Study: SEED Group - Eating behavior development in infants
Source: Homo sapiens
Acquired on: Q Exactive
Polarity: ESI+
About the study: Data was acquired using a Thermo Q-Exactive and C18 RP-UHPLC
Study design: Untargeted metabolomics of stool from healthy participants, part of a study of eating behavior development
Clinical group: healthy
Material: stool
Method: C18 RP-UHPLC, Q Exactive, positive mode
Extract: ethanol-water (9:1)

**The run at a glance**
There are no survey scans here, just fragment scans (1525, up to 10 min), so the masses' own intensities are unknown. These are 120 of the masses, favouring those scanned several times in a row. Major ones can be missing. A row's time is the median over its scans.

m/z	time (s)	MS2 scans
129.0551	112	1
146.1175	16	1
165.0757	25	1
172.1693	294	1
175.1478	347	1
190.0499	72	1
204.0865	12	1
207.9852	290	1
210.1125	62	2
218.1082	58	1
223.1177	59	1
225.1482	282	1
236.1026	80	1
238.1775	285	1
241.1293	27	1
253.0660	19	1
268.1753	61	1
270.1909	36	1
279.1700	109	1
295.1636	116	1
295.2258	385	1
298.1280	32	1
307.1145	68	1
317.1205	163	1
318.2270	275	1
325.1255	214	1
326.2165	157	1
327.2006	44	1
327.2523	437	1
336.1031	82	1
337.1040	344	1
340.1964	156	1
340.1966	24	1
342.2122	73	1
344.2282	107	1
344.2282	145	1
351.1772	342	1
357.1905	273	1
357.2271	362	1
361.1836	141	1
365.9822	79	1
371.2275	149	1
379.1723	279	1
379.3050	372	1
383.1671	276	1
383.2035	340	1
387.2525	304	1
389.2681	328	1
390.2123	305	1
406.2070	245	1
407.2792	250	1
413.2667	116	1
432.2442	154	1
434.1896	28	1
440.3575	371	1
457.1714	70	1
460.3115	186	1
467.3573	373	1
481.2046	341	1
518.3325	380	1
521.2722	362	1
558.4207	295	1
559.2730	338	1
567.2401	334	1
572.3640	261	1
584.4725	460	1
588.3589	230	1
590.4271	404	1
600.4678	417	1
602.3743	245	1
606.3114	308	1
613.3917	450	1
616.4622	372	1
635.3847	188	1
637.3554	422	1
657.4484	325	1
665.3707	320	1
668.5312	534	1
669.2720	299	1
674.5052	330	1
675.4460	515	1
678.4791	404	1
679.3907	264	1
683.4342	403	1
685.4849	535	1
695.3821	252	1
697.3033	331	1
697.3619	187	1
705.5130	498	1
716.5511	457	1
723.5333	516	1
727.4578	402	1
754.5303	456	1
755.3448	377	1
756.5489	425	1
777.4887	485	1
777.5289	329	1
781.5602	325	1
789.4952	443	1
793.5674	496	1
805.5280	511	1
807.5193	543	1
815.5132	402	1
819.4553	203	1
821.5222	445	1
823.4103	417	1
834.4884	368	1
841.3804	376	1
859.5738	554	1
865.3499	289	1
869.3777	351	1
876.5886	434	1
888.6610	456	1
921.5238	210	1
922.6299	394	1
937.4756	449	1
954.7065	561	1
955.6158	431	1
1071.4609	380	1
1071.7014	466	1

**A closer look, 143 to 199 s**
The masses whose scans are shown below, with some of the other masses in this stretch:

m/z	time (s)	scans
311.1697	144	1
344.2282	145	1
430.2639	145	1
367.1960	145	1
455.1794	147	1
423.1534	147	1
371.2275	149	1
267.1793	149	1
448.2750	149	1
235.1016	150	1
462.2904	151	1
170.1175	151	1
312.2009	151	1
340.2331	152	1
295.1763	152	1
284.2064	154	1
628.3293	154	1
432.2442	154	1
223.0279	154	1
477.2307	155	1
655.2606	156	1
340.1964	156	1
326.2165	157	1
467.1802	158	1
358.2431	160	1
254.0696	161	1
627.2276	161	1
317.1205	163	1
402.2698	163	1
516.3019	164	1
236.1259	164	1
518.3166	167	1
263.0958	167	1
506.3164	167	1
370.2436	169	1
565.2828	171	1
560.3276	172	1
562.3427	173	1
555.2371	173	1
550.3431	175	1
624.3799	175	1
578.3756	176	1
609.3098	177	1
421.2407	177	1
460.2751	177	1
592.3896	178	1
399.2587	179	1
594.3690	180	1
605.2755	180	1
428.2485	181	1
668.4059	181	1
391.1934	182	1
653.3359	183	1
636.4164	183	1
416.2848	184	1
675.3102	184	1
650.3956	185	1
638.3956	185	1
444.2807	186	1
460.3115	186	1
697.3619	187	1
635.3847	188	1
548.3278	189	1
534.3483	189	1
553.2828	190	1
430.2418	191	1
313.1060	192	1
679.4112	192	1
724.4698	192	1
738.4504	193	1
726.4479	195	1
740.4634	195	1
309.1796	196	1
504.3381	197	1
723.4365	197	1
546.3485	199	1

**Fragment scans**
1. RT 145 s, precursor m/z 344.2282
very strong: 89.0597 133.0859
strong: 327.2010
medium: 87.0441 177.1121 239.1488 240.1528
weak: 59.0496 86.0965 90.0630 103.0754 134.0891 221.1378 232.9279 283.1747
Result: C14H30O8, seen as [M+NH4]+; assigned to heptaethylene glycol, OCCOCCOCCOCCOCCOCCOCCO. (p = 0.94). Class: Organooxygen compounds.
Fragment ions: 327.2010 C14H31O8+ (loss of NH3) | 239.1488 C10H23O6+ | 177.1121 C8H17O4+ | 89.0597 C4H9O2+ | 87.0441 C4H7O2+
Possible structures for C14H30O8 [M+NH4]+ (probability): heptaethylene glycol, OCCOCCOCCOCCOCCOCCOCCO 94% | none of these 6%

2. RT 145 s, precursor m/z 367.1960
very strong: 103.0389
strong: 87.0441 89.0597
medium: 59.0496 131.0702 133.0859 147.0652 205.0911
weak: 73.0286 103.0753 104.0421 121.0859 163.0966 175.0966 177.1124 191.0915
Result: Ion C16H31O9+, likely [M+H]+ of C16H30O9; structure open. (p = 0.93).
Fragment ions: 191.0915 C8H15O5+ | 147.0652 C6H11O4+ | 131.0702 C6H11O3+ | 103.0753 C5H11O2+ | 103.0389 C4H7O3+ | 89.0597 C4H9O2+ | 87.0441 C4H7O2+ | 59.0496 C3H7O+
Possible structures for C16H30O9 [M+H]+ (probability): O=C1COCCOCCOCCOCCOCCOCCOCCO1 (in silico) 17% | none of these 83%

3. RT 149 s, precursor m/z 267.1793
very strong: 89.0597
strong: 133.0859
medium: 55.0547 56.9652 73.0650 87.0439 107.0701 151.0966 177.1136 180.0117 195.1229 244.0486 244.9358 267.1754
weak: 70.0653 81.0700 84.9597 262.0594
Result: Ion C12H27O6+, likely [M+H]+ of C12H26O6; structure open. (p = 0.89).
Fragment ions: 195.1229 C8H19O5+ (loss of C4H8O) | 151.0966 C6H15O4+ | 107.0701 C4H11O3+ | 89.0597 C4H9O2+ | 87.0439 C4H7O2+ | 81.0700 C6H9+ | 73.0650 C4H9O+ | 55.0547 C4H7+

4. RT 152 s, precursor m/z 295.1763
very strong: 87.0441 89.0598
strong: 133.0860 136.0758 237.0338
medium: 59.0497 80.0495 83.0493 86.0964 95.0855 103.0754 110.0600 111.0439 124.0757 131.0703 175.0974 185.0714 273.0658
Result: Tentative composition C13H27O7+. (p = 0.73).
Fragment ions: 175.0974 C8H15O4+ | 131.0703 C6H11O3+ | 111.0439 C6H7O2+ | 103.0754 C5H11O2+ | 95.0855 C7H11+ | 89.0598 C4H9O2+ | 87.0441 C4H7O2+ | 83.0493 C5H7O+ | 59.0497 C3H7O+
Possible structures for C13H26O7 [M+H]+ (probability): COCCOCCOCCOCCOCCC(=O)OC 17% | none of these 83%

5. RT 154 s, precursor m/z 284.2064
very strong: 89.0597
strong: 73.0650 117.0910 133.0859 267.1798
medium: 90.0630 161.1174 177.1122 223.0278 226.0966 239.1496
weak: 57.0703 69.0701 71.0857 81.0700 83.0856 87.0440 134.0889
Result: Elutes with scan 3, and together they fit one molecule, C12H26O6, as [M+H]+ there and [M+NH4]+ here. [M+NH4]+ of C12H26O6; best candidate, uncertain: 3,6,9,12,15-Pentaoxaheptadecan-1-ol, CCOCCOCCOCCOCCOCCO. (p = 0.61). Class: Organooxygen compounds.
Fragment ions: 267.1798 C12H27O6+ (loss of NH3) | 239.1496 C10H23O6+ (loss of C2H7N) | 117.0910 C6H13O2+ | 89.0597 C4H9O2+ | 73.0650 C4H9O+ | 57.0703 C4H9+
Possible structures for C12H26O6 [M+NH4]+ (probability): 3,6,9,12,15-Pentaoxaheptadecan-1-ol, CCOCCOCCOCCOCCOCCO 61% | none of these 39%

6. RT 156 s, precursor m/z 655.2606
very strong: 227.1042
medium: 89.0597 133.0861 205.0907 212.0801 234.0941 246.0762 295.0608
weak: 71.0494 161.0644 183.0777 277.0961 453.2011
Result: Formula only (level 4): C35H37F3N2O7, [M+H]+.

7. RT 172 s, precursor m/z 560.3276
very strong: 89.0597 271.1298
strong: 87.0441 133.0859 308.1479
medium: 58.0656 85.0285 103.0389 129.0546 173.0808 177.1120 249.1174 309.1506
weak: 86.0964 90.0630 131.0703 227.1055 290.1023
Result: Tentative composition C24H50NO13+. (p = 0.88).
Fragment ions: 308.1479 C16H22NO5+ | 177.1120 C8H17O4+ | 173.0808 C8H13O4+ | 129.0546 C6H9O3+ | 103.0389 C4H7O3+ | 89.0597 C4H9O2+ | 87.0441 C4H7O2+ | 85.0285 C4H5O2+

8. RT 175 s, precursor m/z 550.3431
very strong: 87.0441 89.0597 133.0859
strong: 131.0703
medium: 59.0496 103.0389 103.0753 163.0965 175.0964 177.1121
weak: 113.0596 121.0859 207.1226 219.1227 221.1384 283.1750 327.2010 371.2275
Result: Ion C23H52NO13+, likely [M+NH4]+ of C23H48O13; structure open. (p = 0.88).
Fragment ions: 219.1227 C10H19O5+ | 177.1121 C8H17O4+ | 175.0964 C8H15O4+ | 163.0965 C7H15O4+ | 131.0703 C6H11O3+ | 121.0859 C5H13O3+ | 103.0753 C5H11O2+ | 103.0389 C4H7O3+ | 89.0597 C4H9O2+ | 87.0441 C4H7O2+ | 59.0496 C3H7O+

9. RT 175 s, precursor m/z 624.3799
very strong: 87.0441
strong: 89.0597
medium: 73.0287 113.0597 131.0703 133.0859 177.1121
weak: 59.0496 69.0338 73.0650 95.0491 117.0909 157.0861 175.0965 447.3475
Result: By mass alone: 131.0703 C6H11O3+, 113.0597 C6H9O2+, 89.0597 C4H9O2+, 87.0441 C4H7O2+, 73.0287 C3H5O2+.

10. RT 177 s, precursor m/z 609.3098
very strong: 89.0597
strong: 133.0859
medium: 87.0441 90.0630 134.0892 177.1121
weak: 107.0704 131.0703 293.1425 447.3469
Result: Ion C26H50NaO14+, likely [M+Na]+ of C26H50O14; structure open. Another ion of the same compound would help confirm this. (p = 0.77).
Fragment ions: 177.1121 C8H17O4+ | 89.0597 C4H9O2+ | 87.0441 C4H7O2+

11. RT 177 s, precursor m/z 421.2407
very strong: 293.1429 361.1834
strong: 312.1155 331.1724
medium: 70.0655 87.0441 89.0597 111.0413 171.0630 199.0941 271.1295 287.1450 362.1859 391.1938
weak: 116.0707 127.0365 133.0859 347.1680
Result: Tentative composition C18H38NaO9+. Another ion of the same compound would help confirm this. (p = 0.59).
Fragment ions: 391.1938 C16H32NaO9+ (loss of C2H6) | 361.1834 C15H30NaO8+ (loss of C3H8O) | 347.1680 C14H28NaO8+ (loss of C4H10O) | 331.1724 C14H28NaO7+ (loss of C4H10O2) | 287.1450 C12H24NaO6+ | 199.0941 C8H16NaO4+ | 171.0630 C6H12NaO4+ | 127.0365 C4H8NaO3+ | 111.0413 C4H8NaO2+ | 89.0597 C4H9O2+ | 87.0441 C4H7O2+

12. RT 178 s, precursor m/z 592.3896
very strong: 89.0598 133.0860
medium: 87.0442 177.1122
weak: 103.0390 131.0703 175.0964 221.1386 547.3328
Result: Ion C26H58NO13+, likely [M+NH4]+ of C26H54O13; structure open. (p = 0.77).
Fragment ions: 177.1122 C8H17O4+ | 131.0703 C6H11O3+ | 89.0598 C4H9O2+ | 87.0442 C4H7O2+
Possible structures for C26H54O13 [M+NH4]+ (probability): CCOCCOCCOCCOCCOCCOCCOCCOCCOCCOCCOCCOCCO 43% | OCCOCCOCCOCCOCCOCCCCOCCOCCOCCOCCOCCOCCO 5% | none of these 52%

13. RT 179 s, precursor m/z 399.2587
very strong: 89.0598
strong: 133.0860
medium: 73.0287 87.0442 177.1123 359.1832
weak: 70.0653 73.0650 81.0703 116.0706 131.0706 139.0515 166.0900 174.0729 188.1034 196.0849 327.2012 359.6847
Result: Ion C18H39O9+, likely [M+H]+ of C18H38O9; structure open. (p = 0.94). Class: Organooxygen compounds.
Fragment ions: 177.1123 C8H17O4+ | 89.0598 C4H9O2+ | 87.0442 C4H7O2+ | 73.0287 C3H5O2+

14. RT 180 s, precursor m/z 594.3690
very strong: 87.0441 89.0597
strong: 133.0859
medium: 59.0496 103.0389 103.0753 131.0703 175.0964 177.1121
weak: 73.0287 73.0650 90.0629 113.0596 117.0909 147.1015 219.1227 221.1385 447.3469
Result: Ion C25H56NO14+, likely [M+NH4]+ of C25H52O14; structure open. (p = 0.81).
Fragment ions: 177.1121 C8H17O4+ | 175.0964 C8H15O4+ | 131.0703 C6H11O3+ | 113.0596 C6H9O2+ | 103.0753 C5H11O2+ | 103.0389 C4H7O3+ | 89.0597 C4H9O2+ | 87.0441 C4H7O2+ | 59.0496 C3H7O+

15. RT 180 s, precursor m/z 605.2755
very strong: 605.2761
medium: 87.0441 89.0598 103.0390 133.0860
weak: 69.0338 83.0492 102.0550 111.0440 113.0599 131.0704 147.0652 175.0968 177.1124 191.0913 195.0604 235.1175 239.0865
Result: Candidate ion formulas, none certain: C23H45N2O16+ 0.59. If C23H45N2O16+: fragment formulas: 191.0913 C8H15O5+, 177.1124 C8H17O4+, 175.0968 C8H15O4+, 147.0652 C6H11O4+, 131.0704 C6H11O3+, 113.0599 C6H9O2+, 111.0440 C6H7O2+, 103.0390 C4H7O3+, 102.0550 C4H8NO2+, 89.0598 C4H9O2+, 87.0441 C4H7O2+, 83.0492 C5H7O+, 69.0338 C4H5O+.

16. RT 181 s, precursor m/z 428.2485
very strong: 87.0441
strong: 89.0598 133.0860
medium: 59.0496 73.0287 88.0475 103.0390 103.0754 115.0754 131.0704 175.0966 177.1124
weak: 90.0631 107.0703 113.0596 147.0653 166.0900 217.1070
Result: Ion C18H38NO10+, likely [M+NH4]+ of C18H34O10; structure open. (p = 0.85).
Fragment ions: 177.1124 C8H17O4+ | 175.0966 C8H15O4+ | 131.0704 C6H11O3+ | 115.0754 C6H11O2+ | 103.0754 C5H11O2+ | 103.0390 C4H7O3+ | 89.0598 C4H9O2+ | 87.0441 C4H7O2+ | 73.0287 C3H5O2+ | 59.0496 C3H7O+
Possible structures for C18H34O10 [M+NH4]+ (probability): O=C1COCCOCCOCCOCCOCCOCCOCCOCCO1 (in silico) 19% | none of these 81%

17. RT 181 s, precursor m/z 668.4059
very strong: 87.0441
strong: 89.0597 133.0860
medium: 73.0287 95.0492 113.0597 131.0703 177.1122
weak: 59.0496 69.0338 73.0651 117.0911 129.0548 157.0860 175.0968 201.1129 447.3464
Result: Tentative composition C28H62NO16+. Another ion of the same compound would help confirm this. (p = 0.89).
Fragment ions: 177.1122 C8H17O4+ | 157.0860 C8H13O3+ | 131.0703 C6H11O3+ | 117.0911 C6H13O2+ | 113.0597 C6H9O2+ | 95.0492 C6H7O+ | 89.0597 C4H9O2+ | 87.0441 C4H7O2+ | 73.0651 C4H9O+ | 73.0287 C3H5O2+

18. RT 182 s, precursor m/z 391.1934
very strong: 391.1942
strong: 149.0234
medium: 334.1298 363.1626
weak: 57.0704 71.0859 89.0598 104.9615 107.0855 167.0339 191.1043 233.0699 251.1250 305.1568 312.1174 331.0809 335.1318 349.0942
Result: Ion C16H32NaO9+, likely [M+Na]+ of C16H32O9; structure open. Another ion of the same compound would help confirm this. (p = 0.91).
Fragment ions: 391.1942 C16H32NaO9+ (precursor) | 363.1626 C14H28NaO9+ (loss of C2H4) | 305.1568 C12H26NaO7+ (loss of C4H6O2) | 167.0339 C8H7O4+ | 149.0234 C8H5O3+ | 107.0855 C8H11+ | 89.0598 C4H9O2+ | 71.0859 C5H11+ | 57.0704 C4H9+

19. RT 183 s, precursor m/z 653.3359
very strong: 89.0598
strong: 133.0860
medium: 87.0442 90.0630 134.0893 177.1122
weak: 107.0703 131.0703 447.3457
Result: By mass alone: 89.0598 C4H9O2+, 87.0442 C4H7O2+.

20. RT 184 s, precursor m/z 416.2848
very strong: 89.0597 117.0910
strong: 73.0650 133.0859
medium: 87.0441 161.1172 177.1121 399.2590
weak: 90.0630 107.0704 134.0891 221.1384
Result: Elutes with scan 13, and together they fit one molecule, C18H38O9, as [M+H]+ there and [M+NH4]+ here. [M+NH4]+ of C18H38O9, probably 3,6,9,12,15,18,21,24-octaoxahexacosan-1-ol, CCOCCOCCOCCOCCOCCOCCOCCOCCO. (p = 0.74). Class: Organooxygen compounds.
Fragment ions: 399.2590 C18H39O9+ (loss of NH3) | 177.1121 C8H17O4+ | 161.1172 C8H17O3+ | 117.0910 C6H13O2+ | 89.0597 C4H9O2+ | 87.0441 C4H7O2+ | 73.0650 C4H9O+
Possible structures for C18H38O9 [M+NH4]+ (probability): 3,6,9,12,15,18,21,24-octaoxahexacosan-1-ol, CCOCCOCCOCCOCCOCCOCCOCCOCCO 74% | none of these 26%

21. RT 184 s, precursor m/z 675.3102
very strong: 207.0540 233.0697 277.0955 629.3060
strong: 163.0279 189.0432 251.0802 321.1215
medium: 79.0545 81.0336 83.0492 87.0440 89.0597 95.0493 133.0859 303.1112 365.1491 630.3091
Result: Losses from the precursor: CH2O2 to 629.3060. By mass alone: 95.0493 C6H7O+, 89.0597 C4H9O2+, 87.0440 C4H7O2+, 83.0492 C5H7O+, 81.0336 C5H5O+, 79.0545 C6H7+.

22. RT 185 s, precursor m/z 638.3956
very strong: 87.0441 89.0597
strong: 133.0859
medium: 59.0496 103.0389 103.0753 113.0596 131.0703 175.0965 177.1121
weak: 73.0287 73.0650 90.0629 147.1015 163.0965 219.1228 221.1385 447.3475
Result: Ion C27H60NO15+, likely [M+NH4]+ of C27H56O15; structure open. (p = 0.72).
Fragment ions: 177.1121 C8H17O4+ | 175.0965 C8H15O4+ | 131.0703 C6H11O3+ | 113.0596 C6H9O2+ | 103.0753 C5H11O2+ | 103.0389 C4H7O3+ | 89.0597 C4H9O2+ | 87.0441 C4H7O2+ | 59.0496 C3H7O+

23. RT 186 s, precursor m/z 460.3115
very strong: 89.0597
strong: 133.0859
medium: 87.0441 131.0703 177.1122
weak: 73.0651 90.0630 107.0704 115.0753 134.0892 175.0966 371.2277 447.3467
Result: Ion C20H46NO10+, likely [M+NH4]+ of C20H42O10; structure open. (p = 0.87). Class: Organooxygen compounds.
Fragment ions: 371.2277 C16H35O9+ (loss of C4H11NO) | 177.1122 C8H17O4+ | 131.0703 C6H11O3+ | 89.0597 C4H9O2+ | 87.0441 C4H7O2+
Possible structures for C20H42O10 [M+NH4]+ (probability): PEG-10EO, CCOCCOCCOCCOCCOCCOCCOCCOCCOCCO 49% | none of these 51%

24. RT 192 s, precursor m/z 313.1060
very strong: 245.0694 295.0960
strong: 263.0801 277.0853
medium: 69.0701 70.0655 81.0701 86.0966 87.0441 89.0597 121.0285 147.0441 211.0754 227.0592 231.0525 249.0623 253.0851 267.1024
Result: Tentative composition C18H17O5+. Some main peaks are unassigned, so the spectrum may be mixed.

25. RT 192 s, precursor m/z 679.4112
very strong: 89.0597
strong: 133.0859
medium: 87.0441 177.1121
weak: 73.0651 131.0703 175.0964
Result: [M+H]+ of C30H62O16, probably HO-PEG15-OH, OCCOCCOCCOCCOCCOCCOCCOCCOCCOCCOCCOCCOCCOCCOCCO. (p = 0.86). Class: Organooxygen compounds.
Fragment ions: 177.1121 C8H17O4+ | 131.0703 C6H11O3+ | 89.0597 C4H9O2+ | 87.0441 C4H7O2+
Possible structures for C30H62O16 [M+H]+ (probability): HO-PEG15-OH, OCCOCCOCCOCCOCCOCCOCCOCCOCCOCCOCCOCCOCCOCCOCCO 86% | none of these 14%

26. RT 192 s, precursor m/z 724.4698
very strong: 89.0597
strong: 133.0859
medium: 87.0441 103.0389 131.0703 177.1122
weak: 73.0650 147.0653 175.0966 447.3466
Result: Tentative composition C32H70NO16+. (p = 0.59).
Fragment ions: 177.1122 C8H17O4+ | 131.0703 C6H11O3+ | 103.0389 C4H7O3+ | 89.0597 C4H9O2+ | 87.0441 C4H7O2+
Possible structures for C32H66O16 [M+NH4]+ (probability): OCCOCCOCCOCCOCCOCCOCCOCCCCOCCOCCOCCOCCOCCOCCOCCO (in silico) 11% | CCOCCOCCOCCOCCOCCOCCOCCOCCOCCOCCOCCOCCOCCOCCOCCO 4% | none of these 85%

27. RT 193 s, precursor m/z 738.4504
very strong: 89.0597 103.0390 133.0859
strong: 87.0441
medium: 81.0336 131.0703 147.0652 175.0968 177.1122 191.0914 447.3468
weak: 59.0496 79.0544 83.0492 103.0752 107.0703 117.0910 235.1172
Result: Ion C32H68NO17+, likely [M+NH4]+ of C32H64O17; structure open. This scan alone may not settle the call. (p = 0.72).
Fragment ions: 191.0914 C8H15O5+ | 177.1122 C8H17O4+ | 175.0968 C8H15O4+ | 147.0652 C6H11O4+ | 131.0703 C6H11O3+ | 103.0390 C4H7O3+ | 89.0597 C4H9O2+ | 87.0441 C4H7O2+ | 83.0492 C5H7O+ | 81.0336 C5H5O+ | 79.0544 C6H7+ | 59.0496 C3H7O+

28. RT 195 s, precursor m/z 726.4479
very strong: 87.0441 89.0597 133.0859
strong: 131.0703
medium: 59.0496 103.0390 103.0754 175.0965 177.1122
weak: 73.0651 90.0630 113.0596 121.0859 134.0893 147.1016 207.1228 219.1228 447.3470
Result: Ion C31H68NO17+, likely [M+NH4]+ of C31H64O17; structure open. (p = 0.78). Class: Glycerolipids.
Fragment ions: 177.1122 C8H17O4+ | 175.0965 C8H15O4+ | 131.0703 C6H11O3+ | 103.0754 C5H11O2+ | 103.0390 C4H7O3+ | 89.0597 C4H9O2+ | 87.0441 C4H7O2+ | 59.0496 C3H7O+
Possible structures for C31H64O17 [M+NH4]+ (probability): OCCOCCOCCOCCOCCOCCOCCOCC(O)COCCOCCOCCOCCOCCOCCOCCO (in silico) 7% | OCCOCCOCCOCCOCCOCCOCCOCCOCC(O)COCCOCCOCCOCCOCCOCCO (in silico) 3% | none of these 90%

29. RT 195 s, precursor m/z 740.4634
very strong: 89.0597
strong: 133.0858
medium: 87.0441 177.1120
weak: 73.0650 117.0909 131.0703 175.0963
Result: [M+NH4]+ of C32H66O17, probably HO-PEG16-OH, OCCOCCOCCOCCOCCOCCOCCOCCOCCOCCOCCOCCOCCOCCOCCOCCO. (p = 0.84). Class: Organooxygen compounds.
Fragment ions: 177.1120 C8H17O4+ | 131.0703 C6H11O3+ | 89.0597 C4H9O2+ | 87.0441 C4H7O2+
Possible structures for C32H66O17 [M+NH4]+ (probability): HO-PEG16-OH, OCCOCCOCCOCCOCCOCCOCCOCCOCCOCCOCCOCCOCCOCCOCCOCCO 84% | none of these 16%

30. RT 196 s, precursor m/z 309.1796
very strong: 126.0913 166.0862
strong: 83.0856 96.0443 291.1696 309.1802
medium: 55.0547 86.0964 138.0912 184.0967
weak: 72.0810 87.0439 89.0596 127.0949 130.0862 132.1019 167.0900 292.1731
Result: Ion formula C16H25N2O4+; adduct and structure open. (p = 0.91). Class: Carboxylic acids and derivatives. This scan alone may not settle the call.
Fragment ions: 309.1802 C16H25N2O4+ (precursor) | 291.1696 C16H23N2O3+ (loss of H2O) | 184.0967 C9H14NO3+ | 166.0862 C9H12NO2+ | 138.0912 C8H12NO+ | 130.0862 C6H12NO2+ | 126.0913 C7H12NO+ | 96.0443 C5H6NO+ | 86.0964 C5H12N+ | 83.0856 C6H11+ | 55.0547 C4H7+

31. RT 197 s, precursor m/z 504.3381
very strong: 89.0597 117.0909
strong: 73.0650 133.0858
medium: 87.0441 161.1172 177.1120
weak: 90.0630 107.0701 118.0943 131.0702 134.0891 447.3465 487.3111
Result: [M+NH4]+ of C22H46O11; best candidate, uncertain: CCOCCOCCOCCOCCOCCOCCOCCOCCOCCOCCO. (p = 0.62). Class: Organooxygen compounds.
Fragment ions: 177.1120 C8H17O4+ | 161.1172 C8H17O3+ | 117.0909 C6H13O2+ | 89.0597 C4H9O2+ | 87.0441 C4H7O2+ | 73.0650 C4H9O+
Possible structures for C22H46O11 [M+NH4]+ (probability): CCOCCOCCOCCOCCOCCOCCOCCOCCOCCOCCO 62% | none of these 38%

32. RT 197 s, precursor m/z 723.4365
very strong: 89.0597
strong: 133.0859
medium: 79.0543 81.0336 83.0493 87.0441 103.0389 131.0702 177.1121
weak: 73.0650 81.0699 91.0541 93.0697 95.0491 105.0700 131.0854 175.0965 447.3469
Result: Appears at about the same time as scan 29, and together they fit one molecule, C32H66O17, as [M+NH4]+ there and [M+H]+ here. [M+H]+ of C32H66O17, probably HO-PEG16-OH, OCCOCCOCCOCCOCCOCCOCCOCCOCCOCCOCCOCCOCCOCCOCCOCCO. (p = 0.85). Class: Organooxygen compounds. This scan alone may not settle the call.
Fragment ions: 177.1121 C8H17O4+ | 131.0702 C6H11O3+ | 103.0389 C4H7O3+ | 89.0597 C4H9O2+ | 87.0441 C4H7O2+ | 83.0493 C5H7O+ | 81.0336 C5H5O+ | 79.0543 C6H7+
Possible structures for C32H66O17 [M+H]+ (probability): HO-PEG16-OH, OCCOCCOCCOCCOCCOCCOCCOCCOCCOCCOCCOCCOCCOCCOCCOCCO 85% | none of these 15%

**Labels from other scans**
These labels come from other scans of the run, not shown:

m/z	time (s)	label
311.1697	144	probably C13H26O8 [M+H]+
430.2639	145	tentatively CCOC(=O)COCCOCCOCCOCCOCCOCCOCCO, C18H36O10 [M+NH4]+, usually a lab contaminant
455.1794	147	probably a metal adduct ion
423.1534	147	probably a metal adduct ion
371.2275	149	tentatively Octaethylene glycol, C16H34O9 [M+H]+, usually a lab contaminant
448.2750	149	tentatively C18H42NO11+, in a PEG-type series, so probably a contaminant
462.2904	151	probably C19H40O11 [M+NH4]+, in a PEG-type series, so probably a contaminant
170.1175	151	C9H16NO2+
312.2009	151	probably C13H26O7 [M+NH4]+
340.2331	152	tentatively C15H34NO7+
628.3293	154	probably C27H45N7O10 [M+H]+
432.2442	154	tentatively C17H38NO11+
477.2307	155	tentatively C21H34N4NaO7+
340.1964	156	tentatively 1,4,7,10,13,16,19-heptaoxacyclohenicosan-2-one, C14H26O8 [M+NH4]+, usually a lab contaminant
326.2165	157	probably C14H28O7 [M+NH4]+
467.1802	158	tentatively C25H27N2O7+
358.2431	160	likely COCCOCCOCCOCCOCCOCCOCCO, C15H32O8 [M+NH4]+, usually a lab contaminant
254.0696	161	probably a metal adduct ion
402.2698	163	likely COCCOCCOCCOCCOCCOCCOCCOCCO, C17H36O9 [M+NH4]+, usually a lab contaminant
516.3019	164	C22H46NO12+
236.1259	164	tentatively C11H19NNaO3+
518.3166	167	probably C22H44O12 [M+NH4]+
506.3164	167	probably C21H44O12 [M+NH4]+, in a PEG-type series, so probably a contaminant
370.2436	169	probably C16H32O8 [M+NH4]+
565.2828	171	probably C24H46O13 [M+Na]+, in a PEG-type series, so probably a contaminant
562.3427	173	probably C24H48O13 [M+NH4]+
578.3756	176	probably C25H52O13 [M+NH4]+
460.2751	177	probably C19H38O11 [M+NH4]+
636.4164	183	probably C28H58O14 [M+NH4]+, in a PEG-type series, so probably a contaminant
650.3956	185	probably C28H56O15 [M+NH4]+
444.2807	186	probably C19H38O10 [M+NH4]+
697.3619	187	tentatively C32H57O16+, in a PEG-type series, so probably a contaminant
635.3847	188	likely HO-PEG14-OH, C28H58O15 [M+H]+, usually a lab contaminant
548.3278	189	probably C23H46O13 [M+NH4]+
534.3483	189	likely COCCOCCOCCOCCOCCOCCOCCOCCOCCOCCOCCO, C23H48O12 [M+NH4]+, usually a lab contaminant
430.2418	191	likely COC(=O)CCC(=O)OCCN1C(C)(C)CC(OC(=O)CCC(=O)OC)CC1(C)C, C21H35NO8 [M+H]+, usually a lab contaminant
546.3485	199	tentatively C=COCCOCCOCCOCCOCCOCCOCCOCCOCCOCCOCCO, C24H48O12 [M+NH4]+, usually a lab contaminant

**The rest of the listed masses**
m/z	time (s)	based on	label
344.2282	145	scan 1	heptaethylene glycol, C14H30O8 [M+NH4]+, usually a lab contaminant
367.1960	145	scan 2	probably C16H30O9 [M+H]+
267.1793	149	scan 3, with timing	probably [M+H]+ of the molecule that gives 284.2064 (tentatively 3,6,9,12,15-Pentaoxaheptadecan-1-ol), usually a lab contaminant
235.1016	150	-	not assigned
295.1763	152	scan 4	tentatively C13H27O7+
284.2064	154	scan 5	tentatively 3,6,9,12,15-Pentaoxaheptadecan-1-ol, C12H26O6 [M+NH4]+, usually a lab contaminant
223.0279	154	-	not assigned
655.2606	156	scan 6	probably C35H37F3N2O7 [M+H]+
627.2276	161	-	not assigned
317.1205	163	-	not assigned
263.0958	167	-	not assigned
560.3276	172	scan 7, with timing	probably [M+NH4]+ of the molecule that gives 565.2828 (C24H46O13), in a PEG-type series, so probably a contaminant
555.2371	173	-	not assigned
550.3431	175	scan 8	probably C23H48O13 [M+NH4]+, in a PEG-type series, so probably a contaminant
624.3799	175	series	probably a PEG-type polymer or detergent, in a series 44.026 Da apart in neutral mass
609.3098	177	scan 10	probably C26H50O14 [M+Na]+, in a PEG-type series, so probably a contaminant
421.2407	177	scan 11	tentatively C18H38NaO9+
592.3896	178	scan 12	probably C26H54O13 [M+NH4]+, in a PEG-type series, so probably a contaminant
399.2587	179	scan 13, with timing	probably [M+H]+ of the molecule that gives 416.2848 (likely 3,6,9,12,15,18,21,24-octaoxahexacosan-1-ol), usually a lab contaminant
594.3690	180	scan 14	probably C25H52O14 [M+NH4]+, in a PEG-type series, so probably a contaminant
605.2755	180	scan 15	not assigned
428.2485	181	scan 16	probably C18H34O10 [M+NH4]+
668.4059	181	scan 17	tentatively C28H62NO16+, in a PEG-type series, so probably a contaminant
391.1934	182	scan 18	probably C16H32O9 [M+Na]+
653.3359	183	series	probably a PEG-type polymer or detergent, in a series 44.026 Da apart in neutral mass
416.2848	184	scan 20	likely 3,6,9,12,15,18,21,24-octaoxahexacosan-1-ol, C18H38O9 [M+NH4]+, usually a lab contaminant
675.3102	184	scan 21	not assigned
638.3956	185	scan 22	probably C27H56O15 [M+NH4]+, in a PEG-type series, so probably a contaminant
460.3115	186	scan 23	probably C20H42O10 [M+NH4]+
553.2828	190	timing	probably [M+Na]+ of the molecule that gives 548.3278 (C23H46O13)
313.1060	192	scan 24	tentatively C18H17O5+ (the spectrum may be mixed)
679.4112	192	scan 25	likely HO-PEG15-OH, C30H62O16 [M+H]+, usually a lab contaminant
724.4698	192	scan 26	tentatively C32H70NO16+, in a PEG-type series, so probably a contaminant
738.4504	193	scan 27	probably C32H64O17 [M+NH4]+
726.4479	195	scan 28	probably C31H64O17 [M+NH4]+
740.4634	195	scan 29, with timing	probably [M+NH4]+ of the molecule that gives 723.4365 (likely HO-PEG16-OH), usually a lab contaminant
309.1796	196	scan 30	probably C16H25N2O4+
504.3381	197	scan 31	tentatively CCOCCOCCOCCOCCOCCOCCOCCOCCOCCOCCO, C22H46O11 [M+NH4]+, usually a lab contaminant
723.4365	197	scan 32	likely HO-PEG16-OH, C32H66O17 [M+H]+, usually a lab contaminant

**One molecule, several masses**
- At 154 s, 2 masses probably come from one molecule, tentatively 3,6,9,12,15-Pentaoxaheptadecan-1-ol (C12H26O6), usually a lab contaminant: 284.2064 [M+NH4]+ and 267.1793 [M+H]+.
- At 171 s, 2 masses probably come from one molecule, C24H46O13, in a PEG-type series, so probably a contaminant: 565.2828 [M+Na]+ and 560.3276 [M+NH4]+.
- At 184 s, 2 masses probably come from one molecule, likely 3,6,9,12,15,18,21,24-octaoxahexacosan-1-ol (C18H38O9), usually a lab contaminant: 416.2848 [M+NH4]+ and 399.2587 [M+H]+.
- At 189 s, 2 masses probably come from one molecule, C23H46O13: 548.3278 [M+NH4]+ and 553.2828 [M+Na]+.
- At 197 s, 2 masses probably come from one molecule, likely HO-PEG16-OH (C32H66O17), usually a lab contaminant: 723.4365 [M+H]+ and 740.4634 [M+NH4]+.